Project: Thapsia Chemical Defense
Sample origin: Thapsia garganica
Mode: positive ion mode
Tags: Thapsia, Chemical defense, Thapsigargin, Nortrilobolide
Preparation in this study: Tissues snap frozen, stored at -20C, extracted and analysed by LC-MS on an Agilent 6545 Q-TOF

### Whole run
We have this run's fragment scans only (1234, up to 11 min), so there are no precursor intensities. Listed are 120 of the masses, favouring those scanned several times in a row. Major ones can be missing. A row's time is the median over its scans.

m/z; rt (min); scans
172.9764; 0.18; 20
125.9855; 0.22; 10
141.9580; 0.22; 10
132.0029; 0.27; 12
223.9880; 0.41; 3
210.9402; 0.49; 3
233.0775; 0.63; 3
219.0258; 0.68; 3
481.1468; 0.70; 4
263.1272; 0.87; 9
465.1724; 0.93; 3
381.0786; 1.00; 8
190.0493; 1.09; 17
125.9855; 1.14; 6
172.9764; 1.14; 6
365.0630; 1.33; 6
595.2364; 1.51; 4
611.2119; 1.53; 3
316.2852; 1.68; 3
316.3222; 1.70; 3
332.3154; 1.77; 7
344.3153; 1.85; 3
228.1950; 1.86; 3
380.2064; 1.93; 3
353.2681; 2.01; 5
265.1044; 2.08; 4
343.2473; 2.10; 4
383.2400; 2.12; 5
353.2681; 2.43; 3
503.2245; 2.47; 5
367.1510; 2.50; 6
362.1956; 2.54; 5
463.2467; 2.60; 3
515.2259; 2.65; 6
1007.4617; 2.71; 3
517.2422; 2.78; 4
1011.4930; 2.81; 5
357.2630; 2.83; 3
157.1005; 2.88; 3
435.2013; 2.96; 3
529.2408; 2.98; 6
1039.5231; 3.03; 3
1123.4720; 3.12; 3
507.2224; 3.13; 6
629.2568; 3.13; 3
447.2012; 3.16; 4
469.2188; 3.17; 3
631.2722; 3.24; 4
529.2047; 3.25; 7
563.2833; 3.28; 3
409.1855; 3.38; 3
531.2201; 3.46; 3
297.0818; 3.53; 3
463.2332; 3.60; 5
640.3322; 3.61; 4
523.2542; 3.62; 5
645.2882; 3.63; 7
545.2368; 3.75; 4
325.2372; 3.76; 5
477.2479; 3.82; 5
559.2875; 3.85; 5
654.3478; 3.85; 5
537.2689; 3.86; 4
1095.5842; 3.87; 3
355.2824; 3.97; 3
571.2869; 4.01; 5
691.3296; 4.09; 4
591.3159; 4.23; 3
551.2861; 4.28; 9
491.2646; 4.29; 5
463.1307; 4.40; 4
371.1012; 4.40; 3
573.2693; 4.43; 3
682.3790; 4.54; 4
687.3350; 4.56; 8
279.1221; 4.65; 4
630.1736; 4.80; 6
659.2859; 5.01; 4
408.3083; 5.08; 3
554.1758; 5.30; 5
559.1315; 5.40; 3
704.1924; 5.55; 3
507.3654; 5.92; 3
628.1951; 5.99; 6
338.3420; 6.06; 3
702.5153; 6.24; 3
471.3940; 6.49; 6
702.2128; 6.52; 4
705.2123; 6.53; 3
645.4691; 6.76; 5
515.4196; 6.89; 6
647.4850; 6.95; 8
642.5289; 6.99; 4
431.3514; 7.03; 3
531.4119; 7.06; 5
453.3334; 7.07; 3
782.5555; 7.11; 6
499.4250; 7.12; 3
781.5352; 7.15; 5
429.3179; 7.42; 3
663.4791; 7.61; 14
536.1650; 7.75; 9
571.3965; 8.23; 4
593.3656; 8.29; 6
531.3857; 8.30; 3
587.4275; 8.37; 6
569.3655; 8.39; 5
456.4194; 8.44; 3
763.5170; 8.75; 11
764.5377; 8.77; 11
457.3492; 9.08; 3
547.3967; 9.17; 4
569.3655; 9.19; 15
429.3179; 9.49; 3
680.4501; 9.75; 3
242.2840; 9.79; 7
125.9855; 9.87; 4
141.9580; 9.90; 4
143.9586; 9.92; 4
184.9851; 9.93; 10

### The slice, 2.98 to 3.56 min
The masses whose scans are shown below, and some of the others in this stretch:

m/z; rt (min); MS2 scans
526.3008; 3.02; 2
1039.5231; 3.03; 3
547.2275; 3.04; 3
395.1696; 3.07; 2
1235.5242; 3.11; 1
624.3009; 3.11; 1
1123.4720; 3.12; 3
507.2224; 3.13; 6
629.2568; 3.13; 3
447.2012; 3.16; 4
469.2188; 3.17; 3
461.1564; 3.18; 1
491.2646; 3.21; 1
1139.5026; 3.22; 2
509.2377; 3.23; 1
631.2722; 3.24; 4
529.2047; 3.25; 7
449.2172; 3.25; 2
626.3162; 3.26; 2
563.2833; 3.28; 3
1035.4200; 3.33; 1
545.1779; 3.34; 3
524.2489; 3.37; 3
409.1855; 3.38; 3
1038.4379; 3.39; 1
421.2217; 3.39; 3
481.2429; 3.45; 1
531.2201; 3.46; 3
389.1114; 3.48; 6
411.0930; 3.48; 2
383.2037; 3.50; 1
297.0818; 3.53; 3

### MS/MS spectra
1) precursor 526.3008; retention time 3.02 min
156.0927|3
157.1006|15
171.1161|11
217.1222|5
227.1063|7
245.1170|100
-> C27H44NO9+; most likely C27H40O9 as [M+NH4]+. No structure assigned. Class: Prenol lipids.
Fragment ions:
245.1170: C15H17O3+
227.1063: C15H15O2+
217.1222: C14H17O2+
171.1161: C13H15+
157.1006: C12H13+
Candidates for C27H40O9 [M+NH4]+, with the chance of each:
10% CCC(C)C(=O)OC1C=C(C)C2C3OC(=O)C(C)(O)C3C(OC(=O)C(C)CC)CC(C)(OC(C)=O)C12 (in silico)
90% something else

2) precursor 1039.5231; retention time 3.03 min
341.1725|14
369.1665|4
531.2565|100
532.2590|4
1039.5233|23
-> Elutes with scan 1, and the two masses fit one molecule, C27H40O9, as [M+NH4]+ there and [2M+Na]+ here. The ion is then C54H80NaO18+.

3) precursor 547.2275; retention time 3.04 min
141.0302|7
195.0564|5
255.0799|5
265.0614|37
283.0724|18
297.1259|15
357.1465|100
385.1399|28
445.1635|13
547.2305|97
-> Comes out with scan 1, and together they fit one molecule, C27H40O9, as [M+NH4]+ there and [M+K]+ here. So this ion is probably C27H40KO9+.
Fragment ions:
547.2305: C27H40KO9+ precursor
445.1635: C22H30KO7+
385.1399: C20H26KO5+
357.1465: C19H26KO4+
265.0614: C15H14KO2+
255.0799: C19H11O+
195.0564: C12H12K+
141.0302: C5H10KO2+

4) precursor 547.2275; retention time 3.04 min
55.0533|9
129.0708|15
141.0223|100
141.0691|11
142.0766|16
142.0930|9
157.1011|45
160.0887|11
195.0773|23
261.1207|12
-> Appears at about the same time as scan 1, and the two masses fit one molecule, C27H40O9, as [M+NH4]+ there and [M+K]+ here. That would make the ion C27H40KO9+.

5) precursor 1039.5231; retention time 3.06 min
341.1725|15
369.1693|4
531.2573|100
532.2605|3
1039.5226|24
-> Comes out with scan 1, and together they fit one molecule, C27H40O9, as [M+NH4]+ there and [2M+Na]+ here. That would make the ion C54H80NaO18+.

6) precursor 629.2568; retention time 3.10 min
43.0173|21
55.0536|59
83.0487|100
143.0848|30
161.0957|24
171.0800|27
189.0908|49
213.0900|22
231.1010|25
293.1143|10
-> Best ion formula, uncertain: C31H42NaO12+. A better scan would help confirm this.
Fragment ions:
231.1010: C14H15O3+
213.0900: C14H13O2+
189.0908: C12H13O2+
171.0800: C12H11O+
161.0957: C11H13O+
143.0848: C11H11+
83.0487: C5H7O+
55.0536: C4H7+
43.0173: C2H3O+

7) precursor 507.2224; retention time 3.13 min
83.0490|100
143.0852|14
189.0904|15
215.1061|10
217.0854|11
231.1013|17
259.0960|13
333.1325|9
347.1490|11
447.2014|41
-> Best ion formula, uncertain: C26H35O10+.
Fragment ions:
447.2014: C24H31O8+ (loss of C2H4O2)
347.1490: C19H23O6+
333.1325: C18H21O6+
259.0960: C15H15O4+
231.1013: C14H15O3+
217.0854: C13H13O3+
215.1061: C14H15O2+
189.0904: C12H13O2+
143.0852: C11H11+
83.0490: C5H7O+

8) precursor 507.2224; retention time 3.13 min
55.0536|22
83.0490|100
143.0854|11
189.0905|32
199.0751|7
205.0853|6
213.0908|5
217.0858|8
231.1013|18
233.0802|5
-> Best ion formula, uncertain: C26H35O10+.
Fragment ions:
233.0802: C13H13O4+
231.1013: C14H15O3+
217.0858: C13H13O3+
213.0908: C14H13O2+
205.0853: C12H13O3+
199.0751: C13H11O2+
189.0905: C12H13O2+
143.0854: C11H11+
83.0490: C5H7O+
55.0536: C4H7+

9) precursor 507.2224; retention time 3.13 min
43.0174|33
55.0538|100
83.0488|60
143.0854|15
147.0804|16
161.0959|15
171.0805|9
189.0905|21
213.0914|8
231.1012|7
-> Best ion formula, uncertain: C26H35O10+.
Fragment ions:
231.1012: C14H15O3+
213.0914: C14H13O2+
189.0905: C12H13O2+
171.0805: C12H11O+
161.0959: C11H13O+
147.0804: C10H11O+
143.0854: C11H11+
83.0488: C5H7O+
55.0538: C4H7+
43.0174: C2H3O+

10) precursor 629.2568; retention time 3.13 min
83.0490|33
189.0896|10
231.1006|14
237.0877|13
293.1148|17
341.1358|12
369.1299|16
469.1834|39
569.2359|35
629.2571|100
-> Best ion formula, uncertain: C31H42NaO12+.
Fragment ions:
629.2571: C31H42NaO12+ precursor
237.0877: C14H14NaO2+
231.1006: C14H15O3+
189.0896: C12H13O2+
83.0490: C5H7O+

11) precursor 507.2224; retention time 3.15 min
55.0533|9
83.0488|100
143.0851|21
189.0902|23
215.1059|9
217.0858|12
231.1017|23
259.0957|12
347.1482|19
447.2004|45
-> Best ion formula, uncertain: C26H35O10+.
Fragment ions:
447.2004: C24H31O8+ (loss of C2H4O2)
347.1482: C19H23O6+
259.0957: C15H15O4+
231.1017: C14H15O3+
217.0858: C13H13O3+
215.1059: C14H15O2+
189.0902: C12H13O2+
143.0851: C11H11+
83.0488: C5H7O+
55.0533: C4H7+

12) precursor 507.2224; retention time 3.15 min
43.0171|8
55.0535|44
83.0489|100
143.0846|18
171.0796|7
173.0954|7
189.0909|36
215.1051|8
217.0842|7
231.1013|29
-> Best ion formula, uncertain: C26H35O10+.
Fragment ions:
231.1013: C14H15O3+
217.0842: C13H13O3+
215.1051: C14H15O2+
189.0909: C12H13O2+
173.0954: C12H13O+
171.0796: C12H11O+
143.0846: C11H11+
83.0489: C5H7O+
55.0535: C4H7+
43.0171: C2H3O+

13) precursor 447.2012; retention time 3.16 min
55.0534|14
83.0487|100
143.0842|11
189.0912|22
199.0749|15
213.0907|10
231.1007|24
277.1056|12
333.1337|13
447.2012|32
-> C24H31O8+; most likely C24H30O8 as [M+H]+. No structure assigned.
Fragment ions:
447.2012: C24H31O8+ precursor
333.1337: C18H21O6+
277.1056: C15H17O5+
231.1007: C14H15O3+
213.0907: C14H13O2+
199.0749: C13H11O2+
189.0912: C12H13O2+
143.0842: C11H11+
83.0487: C5H7O+
55.0534: C4H7+

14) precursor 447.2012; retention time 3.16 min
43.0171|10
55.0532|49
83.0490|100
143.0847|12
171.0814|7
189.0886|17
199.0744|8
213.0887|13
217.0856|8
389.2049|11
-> C24H31O8+; most likely C24H30O8 as [M+H]+. No structure assigned.
Fragment ions:
217.0856: C13H13O3+
213.0887: C14H13O2+
199.0744: C13H11O2+
143.0847: C11H11+
83.0490: C5H7O+
55.0532: C4H7+
43.0171: C2H3O+

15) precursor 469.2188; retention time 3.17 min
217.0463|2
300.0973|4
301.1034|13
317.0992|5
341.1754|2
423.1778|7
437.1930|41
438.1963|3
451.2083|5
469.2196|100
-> C25H34NaO7+; most likely C25H34O7 as [M+Na]+. No structure assigned.
Fragment ions:
469.2196: C25H34NaO7+ precursor
451.2083: C25H32NaO6+ (loss of H2O)
437.1930: C24H30NaO6+ (loss of CH4O)
423.1778: C23H28NaO6+ (loss of C2H6O)
341.1754: C21H25O4+
301.1034: C15H18NaO5+
217.0463: C10H10NaO4+
Candidates for C25H34O7 [M+Na]+, with the chance of each:
6% Atranone U, COC1(C)OC2C(C)=CCC3=C(C(C)C)C(O)C(=O)OC3(C)CCC(C)=C3OC(=O)C1C32
4% COCOc1cc(O)cc2c1C(=O)OC(C)C(C)C=CC(C)C1OC(C)(C)OC1CC=C2
90% something else

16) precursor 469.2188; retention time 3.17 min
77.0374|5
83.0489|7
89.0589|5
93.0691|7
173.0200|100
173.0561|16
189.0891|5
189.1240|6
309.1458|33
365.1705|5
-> C25H34NaO7+; most likely C25H34O7 as [M+Na]+. No structure assigned. A better scan would help confirm this.
Fragment ions:
365.1705: C21H26NaO4+
189.1240: C11H18NaO+
173.0561: C9H10NaO2+
173.0200: C8H6NaO3+
93.0691: C7H9+
83.0489: C5H7O+
77.0374: C6H5+

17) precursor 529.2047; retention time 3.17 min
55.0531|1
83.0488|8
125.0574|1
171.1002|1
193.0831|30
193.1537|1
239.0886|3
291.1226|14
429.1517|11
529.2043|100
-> Likely Neohelmanthicin A, CC=C(C)C(=O)OC(c1cc(OC)c2c(c1)OCO2)C(C)OC(=O)C(C)(O)C(C)OC(=O)C(C)=CC (C26H34O10, [M+Na]+).
Fragment ions:
529.2043: C26H34NaO10+ precursor
291.1226: C16H19O5+
239.0886: C10H16NaO5+
193.0831: C9H14NaO3+
125.0574: C5H10NaO2+
83.0488: C5H7O+
55.0531: C4H7+
Candidates for C26H34O10 [M+Na]+, with the chance of each:
72% Neohelmanthicin A, CC=C(C)C(=O)OC(c1cc(OC)c2c(c1)OCO2)C(C)OC(=O)C(C)(O)C(C)OC(=O)C(C)=CC
3% CC=C(C)C(=O)OC(c1cc(OC)c2c(c1)OCO2)C(C)OC(=O)C(C)(OC(=O)C(C)=CC)C(C)O
25% something else

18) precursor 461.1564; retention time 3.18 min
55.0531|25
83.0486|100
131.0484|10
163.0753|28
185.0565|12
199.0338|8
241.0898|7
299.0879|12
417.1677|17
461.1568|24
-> C25H26NaO7+; most likely C25H26O7 as [M+Na]+. No structure assigned.
Fragment ions:
461.1568: C25H26NaO7+ precursor
417.1677: C24H26NaO5+ (loss of CO2)
299.0879: C15H16NaO5+
185.0565: C10H10NaO2+
163.0753: C10H11O2+
131.0484: C9H7O+
83.0486: C5H7O+
55.0531: C4H7+

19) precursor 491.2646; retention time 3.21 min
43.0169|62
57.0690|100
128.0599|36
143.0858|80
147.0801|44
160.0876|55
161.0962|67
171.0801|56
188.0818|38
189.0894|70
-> Ion formula C27H39O8+; adduct and structure open.
Fragment ions:
189.0894: C12H13O2+
188.0818: C12H12O2+•
171.0801: C12H11O+
161.0962: C11H13O+
160.0876: C11H12O+•
147.0801: C10H11O+
143.0858: C11H11+
57.0690: C4H9+
43.0169: C2H3O+

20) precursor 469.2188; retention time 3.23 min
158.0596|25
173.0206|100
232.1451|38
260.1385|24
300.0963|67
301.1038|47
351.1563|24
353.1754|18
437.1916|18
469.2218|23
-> C25H34NaO7+; most likely C25H34O7 as [M+Na]+. No structure assigned. A better scan would help confirm this.
Fragment ions:
469.2218: C25H34NaO7+ precursor
437.1916: C24H30NaO6+ (loss of CH4O)
353.1754: C22H25O4+
301.1038: C15H18NaO5+
232.1451: C15H20O2+•
173.0206: C8H6NaO3+

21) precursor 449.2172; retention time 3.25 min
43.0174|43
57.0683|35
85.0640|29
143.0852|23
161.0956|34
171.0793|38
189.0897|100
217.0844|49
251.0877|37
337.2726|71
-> Best ion formula, uncertain: C24H33O8+.
Fragment ions:
217.0844: C13H13O3+
189.0897: C12H13O2+
171.0793: C12H11O+
161.0956: C11H13O+
143.0852: C11H11+
85.0640: C5H9O+
43.0174: C2H3O+

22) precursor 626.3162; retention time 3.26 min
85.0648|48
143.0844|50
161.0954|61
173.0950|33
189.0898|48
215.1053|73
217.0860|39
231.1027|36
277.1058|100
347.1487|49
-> Best ion formula, uncertain: C31H48NO12+. This ion alone may not settle the call.
Fragment ions:
347.1487: C19H23O6+
277.1058: C15H17O5+
231.1027: C17H13N+•
217.0860: C13H13O3+
215.1053: C14H15O2+
189.0898: C12H13O2+
173.0950: C12H13O+
161.0954: C11H13O+
143.0844: C11H11+
85.0648: C5H9O+

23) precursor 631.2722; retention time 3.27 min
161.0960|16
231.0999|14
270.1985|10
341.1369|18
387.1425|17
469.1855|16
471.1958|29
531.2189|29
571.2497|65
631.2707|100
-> Best ion formula, uncertain: C31H44NaO12+.
Fragment ions:
631.2707: C31H44NaO12+ precursor
571.2497: C29H40NaO10+ (loss of C2H4O2)
471.1958: C24H32NaO8+
270.1985: C19H26O+•
161.0960: C11H13O+

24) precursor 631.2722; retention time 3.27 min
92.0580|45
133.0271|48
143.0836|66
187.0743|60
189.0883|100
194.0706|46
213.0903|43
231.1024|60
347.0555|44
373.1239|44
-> Best ion formula, uncertain: C31H44NaO12+. A better scan would help confirm this.
Fragment ions:
373.1239: C18H22NaO7+
231.1024: C14H15O3+
213.0903: C14H13O2+
189.0883: C10H14NaO2+
187.0743: C12H11O2+
133.0271: C8H5O2+

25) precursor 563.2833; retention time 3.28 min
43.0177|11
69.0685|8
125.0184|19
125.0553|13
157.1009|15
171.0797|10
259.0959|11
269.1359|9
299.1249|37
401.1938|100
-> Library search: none. No formula scored well. Fragments with one fitting formula: 157.1009 C12H13+, 69.0685 C5H9+, 43.0177 C2H3O+.

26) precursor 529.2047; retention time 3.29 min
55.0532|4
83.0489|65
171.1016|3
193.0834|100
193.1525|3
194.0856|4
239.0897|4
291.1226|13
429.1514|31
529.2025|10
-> Likely Neohelmanthicin A, CC=C(C)C(=O)OC(c1cc(OC)c2c(c1)OCO2)C(C)OC(=O)C(C)(O)C(C)OC(=O)C(C)=CC (C26H34O10, [M+Na]+).
Fragment ions:
529.2025: C26H34NaO10+ precursor
291.1226: C16H19O5+
193.0834: C9H14NaO3+
83.0489: C5H7O+
55.0532: C4H7+
Candidates for C26H34O10 [M+Na]+, with the chance of each:
73% Neohelmanthicin A, CC=C(C)C(=O)OC(c1cc(OC)c2c(c1)OCO2)C(C)OC(=O)C(C)(O)C(C)OC(=O)C(C)=CC
3% CC=C(C)C(=O)OC(c1cc(OC)c2c(c1)OCO2)C(C)OC(=O)C(C)(OC(=O)C(C)=CC)C(C)O
24% something else

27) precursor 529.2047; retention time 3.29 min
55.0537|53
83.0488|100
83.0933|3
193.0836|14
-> [M+Na]+ of C26H34O10; best candidate, uncertain: Neohelmanthicin A, CC=C(C)C(=O)OC(c1cc(OC)c2c(c1)OCO2)C(C)OC(=O)C(C)(O)C(C)OC(=O)C(C)=CC.
Fragment ions:
193.0836: C9H14NaO3+
83.0488: C5H7O+
55.0537: C4H7+
Candidates for C26H34O10 [M+Na]+, with the chance of each:
60% Neohelmanthicin A, CC=C(C)C(=O)OC(c1cc(OC)c2c(c1)OCO2)C(C)OC(=O)C(C)(O)C(C)OC(=O)C(C)=CC
40% something else

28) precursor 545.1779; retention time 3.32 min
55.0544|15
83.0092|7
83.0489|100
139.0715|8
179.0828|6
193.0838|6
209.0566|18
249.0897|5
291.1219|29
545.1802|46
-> [M+K]+ of C26H34O10; best candidate, uncertain: Neohelmanthicin A, CC=C(C)C(=O)OC(c1cc(OC)c2c(c1)OCO2)C(C)OC(=O)C(C)(O)C(C)OC(=O)C(C)=CC.
Fragment ions:
545.1802: C26H34KO10+ precursor
291.1219: C16H19O5+
209.0566: C9H14KO3+
179.0828: C9H16KO+
83.0489: C5H7O+
55.0544: C4H7+
Candidates for C26H34O10 [M+K]+, with the chance of each:
69% Neohelmanthicin A, CC=C(C)C(=O)OC(c1cc(OC)c2c(c1)OCO2)C(C)OC(=O)C(C)(O)C(C)OC(=O)C(C)=CC
31% something else

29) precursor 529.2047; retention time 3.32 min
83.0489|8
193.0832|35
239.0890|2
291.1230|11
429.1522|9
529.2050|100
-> Likely Neohelmanthicin A, CC=C(C)C(=O)OC(c1cc(OC)c2c(c1)OCO2)C(C)OC(=O)C(C)(O)C(C)OC(=O)C(C)=CC (C26H34O10, [M+Na]+). Class: Benzodioxoles.
Fragment ions:
529.2050: C26H34NaO10+ precursor
291.1230: C16H19O5+
193.0832: C9H14NaO3+
83.0489: C5H7O+
Candidates for C26H34O10 [M+Na]+, with the chance of each:
73% Neohelmanthicin A, CC=C(C)C(=O)OC(c1cc(OC)c2c(c1)OCO2)C(C)OC(=O)C(C)(O)C(C)OC(=O)C(C)=CC
3% CC=C(C)C(=O)OC(c1cc(OC)c2c(c1)OCO2)C(C)OC(=O)C(C)(OC(=O)C(C)=CC)C(C)O
24% something else

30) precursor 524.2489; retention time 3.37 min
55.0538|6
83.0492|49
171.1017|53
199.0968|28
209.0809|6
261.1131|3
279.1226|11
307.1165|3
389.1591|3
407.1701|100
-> Comes out with scan 28, and the two masses fit one molecule, C26H34O10, as [M+K]+ there and [M+NH4]+ here. [M+NH4]+ of C26H34O10; best candidate, uncertain: Neohelmanthicin A, CC=C(C)C(=O)OC(c1cc(OC)c2c(c1)OCO2)C(C)OC(=O)C(C)(O)C(C)OC(=O)C(C)=CC. Class: Benzodioxoles.
Fragment ions:
407.1701: C21H27O8+
279.1226: C15H19O5+
209.0809: C11H13O4+
199.0968: C10H15O4+
171.1017: C9H15O3+
83.0492: C5H7O+
55.0538: C4H7+
Candidates for C26H34O10 [M+NH4]+, with the chance of each:
53% Neohelmanthicin A, CC=C(C)C(=O)OC(c1cc(OC)c2c(c1)OCO2)C(C)OC(=O)C(C)(O)C(C)OC(=O)C(C)=CC
4% CC=C(C)C(=O)OC(c1cc(OC)c2c(c1)OCO2)C(C)OC(=O)C(C)(OC(=O)C(C)=CC)C(C)O
43% something else

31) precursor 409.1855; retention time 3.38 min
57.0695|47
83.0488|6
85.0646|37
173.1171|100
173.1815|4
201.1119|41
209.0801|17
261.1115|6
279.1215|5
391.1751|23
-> Best ion formula, uncertain: C21H29O8+.
Fragment ions:
391.1751: C21H27O7+ (loss of H2O)
279.1215: C15H19O5+
261.1115: C15H17O4+
209.0801: C11H13O4+
201.1119: C10H17O4+
173.1171: C9H17O3+
85.0646: C5H9O+
83.0488: C5H7O+
57.0695: C4H9+

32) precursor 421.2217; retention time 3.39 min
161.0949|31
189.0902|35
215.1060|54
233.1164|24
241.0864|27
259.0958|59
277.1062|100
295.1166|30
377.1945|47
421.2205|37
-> Best ion formula, uncertain: C23H33O7+.
Fragment ions:
421.2205: C23H33O7+ precursor
377.1945: C21H29O6+ (loss of C2H4O)
295.1166: C15H19O6+
277.1062: C15H17O5+
259.0958: C15H15O4+
233.1164: C14H17O3+
215.1060: C14H15O2+
189.0902: C12H13O2+
161.0949: C11H13O+

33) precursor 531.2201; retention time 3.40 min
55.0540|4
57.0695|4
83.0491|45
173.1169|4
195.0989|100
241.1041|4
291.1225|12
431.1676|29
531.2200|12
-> [M+Na]+ of C26H36O10; a weak lead is CC=C(C)C(=O)OC(c1cc(OC)c2c(c1)OCO2)C(C)OC(=O)C(C)(O)C(C)OC(=O)CC(C)C or something close to it. Class: Benzodioxoles.
Fragment ions:
531.2200: C26H36NaO10+ precursor
291.1225: C16H19O5+
195.0989: C9H16NaO3+
83.0491: C5H7O+
55.0540: C4H7+
Candidates for C26H36O10 [M+Na]+, with the chance of each:
37% CC=C(C)C(=O)OC(c1cc(OC)c2c(c1)OCO2)C(C)OC(=O)C(C)(O)C(C)OC(=O)CC(C)C
26% CC=C(C)C(=O)OC(c1cc(OC)c2c(c1)OCO2)C(C)OC(=O)C(C)(O)C(C)OC(=O)C(C)CC
7% COc1cc(C(OC(=O)C=C(C)C)C(C)OC(=O)C(C)(O)C(C)OC(=O)CC(C)C)cc2c1OCO2
30% something else

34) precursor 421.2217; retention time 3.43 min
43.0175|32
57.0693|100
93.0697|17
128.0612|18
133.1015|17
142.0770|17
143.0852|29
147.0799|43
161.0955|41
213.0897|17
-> C23H33O7+; most likely C23H32O7 as [M+H]+. No structure assigned.
Fragment ions:
213.0897: C14H13O2+
161.0955: C11H13O+
147.0799: C10H11O+
143.0852: C11H11+
142.0770: C11H10+•
133.1015: C10H13+
128.0612: C10H8+•
93.0697: C7H9+
57.0693: C4H9+
43.0175: C2H3O+

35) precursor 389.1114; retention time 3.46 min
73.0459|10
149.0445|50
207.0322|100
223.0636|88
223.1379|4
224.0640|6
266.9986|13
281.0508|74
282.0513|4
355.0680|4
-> Reads as siloxane background ion.

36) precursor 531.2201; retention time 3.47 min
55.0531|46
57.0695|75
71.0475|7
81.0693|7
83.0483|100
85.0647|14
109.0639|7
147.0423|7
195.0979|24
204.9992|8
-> [M+Na]+ of C26H36O10; a weak lead is CC=C(C)C(=O)OC(c1cc(OC)c2c(c1)OCO2)C(C)OC(=O)C(C)(O)C(C)OC(=O)CC(C)C or something close to it. Class: Benzodioxoles.
Fragment ions:
195.0979: C9H16NaO3+
147.0423: C7H8NaO2+
109.0639: C7H9O+
85.0647: C5H9O+
83.0483: C5H7O+
81.0693: C6H9+
57.0695: C4H9+
55.0531: C4H7+
Candidates for C26H36O10 [M+Na]+, with the chance of each:
34% CC=C(C)C(=O)OC(c1cc(OC)c2c(c1)OCO2)C(C)OC(=O)C(C)(O)C(C)OC(=O)CC(C)C
15% CC=C(C)C(=O)OC(c1cc(OC)c2c(c1)OCO2)C(C)OC(=O)C(C)(O)C(C)OC(=O)C(C)CC
5% COc1cc(C(OC(=O)C=C(C)C)C(C)OC(=O)C(C)(O)C(C)OC(=O)CC(C)C)cc2c1OCO2
46% something else

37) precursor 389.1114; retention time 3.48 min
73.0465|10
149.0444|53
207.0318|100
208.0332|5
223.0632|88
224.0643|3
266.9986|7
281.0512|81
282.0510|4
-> Reads as siloxane background ion.

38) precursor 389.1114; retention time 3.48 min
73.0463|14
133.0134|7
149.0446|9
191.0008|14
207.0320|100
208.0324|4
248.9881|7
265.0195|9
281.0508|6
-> Reads as siloxane background ion.

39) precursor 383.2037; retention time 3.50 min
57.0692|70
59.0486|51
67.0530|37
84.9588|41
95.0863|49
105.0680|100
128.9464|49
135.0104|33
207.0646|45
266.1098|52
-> [M+Na]+ of C18H32O7; best candidate, uncertain: Tributyl citrate, CCCCOC(=O)CC(O)(CC(=O)OCCCC)C(=O)OCCCC. Class: Carboxylic acids and derivatives. A better scan would help confirm this.
Fragment ions:
207.0646: C11H11O4+
95.0863: C7H11+
67.0530: C5H7+
59.0486: C3H7O+
57.0692: C4H9+
Candidates for C18H32O7 [M+Na]+, with the chance of each:
69% Tributyl citrate, CCCCOC(=O)CC(O)(CC(=O)OCCCC)C(=O)OCCCC
5% tributan-2-yl 2-hydroxypropane-1,2,3-tricarboxylate, CCC(C)OC(=O)CC(O)(CC(=O)OC(C)CC)C(=O)OC(C)CC
3% tris(2-methylpropyl) 2-hydroxypropane-1,2,3-tricarboxylate, CC(C)COC(=O)CC(O)(CC(=O)OCC(C)C)C(=O)OCC(C)C
23% something else

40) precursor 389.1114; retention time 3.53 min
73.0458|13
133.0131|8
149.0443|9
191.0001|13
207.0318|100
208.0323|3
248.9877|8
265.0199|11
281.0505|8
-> Reads as siloxane background ion.

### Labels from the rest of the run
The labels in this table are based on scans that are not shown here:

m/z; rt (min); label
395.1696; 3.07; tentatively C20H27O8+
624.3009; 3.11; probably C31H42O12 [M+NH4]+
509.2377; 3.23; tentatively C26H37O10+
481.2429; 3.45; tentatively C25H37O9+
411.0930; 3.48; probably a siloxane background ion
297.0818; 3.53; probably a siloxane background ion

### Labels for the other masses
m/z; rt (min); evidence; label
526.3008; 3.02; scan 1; probably C27H40O9 [M+NH4]+
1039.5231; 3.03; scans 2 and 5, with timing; probably [2M+Na]+ of the molecule that gives 526.3008 (C27H40O9)
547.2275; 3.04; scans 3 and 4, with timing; probably [M+K]+ of the molecule that gives 526.3008 (C27H40O9)
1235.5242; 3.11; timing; probably [2M+Na]+ of the molecule that gives 624.3009 (C31H42O12)
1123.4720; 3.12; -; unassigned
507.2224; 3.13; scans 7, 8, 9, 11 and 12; tentatively C26H35O10+
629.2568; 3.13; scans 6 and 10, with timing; probably [M+Na]+ of the molecule that gives 624.3009 (C31H42O12)
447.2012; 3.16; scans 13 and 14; probably C24H30O8 [M+H]+
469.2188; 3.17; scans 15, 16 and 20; probably C25H34O7 [M+Na]+
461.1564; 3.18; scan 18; probably C25H26O7 [M+Na]+
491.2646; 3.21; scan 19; C27H39O8+
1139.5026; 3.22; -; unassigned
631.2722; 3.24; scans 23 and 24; tentatively C31H44NaO12+
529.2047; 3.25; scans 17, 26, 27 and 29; likely Neohelmanthicin A, C26H34O10 [M+Na]+
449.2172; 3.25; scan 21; tentatively C24H33O8+
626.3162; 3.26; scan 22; tentatively C31H48NO12+
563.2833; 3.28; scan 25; unassigned
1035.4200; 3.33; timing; probably [2M+Na]+ of the molecule that gives 529.2047 (likely Neohelmanthicin A)
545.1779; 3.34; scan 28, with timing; probably [M+K]+ of the molecule that gives 524.2489 (tentatively Neohelmanthicin A)
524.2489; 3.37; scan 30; tentatively Neohelmanthicin A, C26H34O10 [M+NH4]+
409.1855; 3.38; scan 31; tentatively C21H29O8+
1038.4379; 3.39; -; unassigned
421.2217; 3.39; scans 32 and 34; probably C23H32O7 [M+H]+
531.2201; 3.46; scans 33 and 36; tentatively CC=C(C)C(=O)OC(c1cc(OC)c2c(c1)OCO2)C(C)OC(=O)C(C)(O)C(C)OC(=O)CC(C)C or an isomer, C26H36O10 [M+Na]+
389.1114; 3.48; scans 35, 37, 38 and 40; probably a siloxane background ion
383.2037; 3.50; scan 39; tentatively Tributyl citrate, C18H32O7 [M+Na]+, usually a lab contaminant

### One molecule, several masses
- At 3.02 min, 3 masses probably come from one molecule, C27H40O9: 526.3008 [M+NH4]+, 547.2275 [M+K]+ and 1039.5231 [2M+Na]+.
- At 3.11 min, 3 masses probably come from one molecule, C31H42O12: 624.3009 [M+NH4]+, 629.2568 [M+Na]+ and 1235.5242 [2M+Na]+.
- At 3.25 min, 2 masses probably come from one molecule, likely Neohelmanthicin A (C26H34O10): 529.2047 [M+Na]+ and 1035.4200 [2M+Na]+.
- At 3.37 min, 2 masses probably come from one molecule, tentatively Neohelmanthicin A (C26H34O10): 524.2489 [M+NH4]+ and 545.1779 [M+K]+.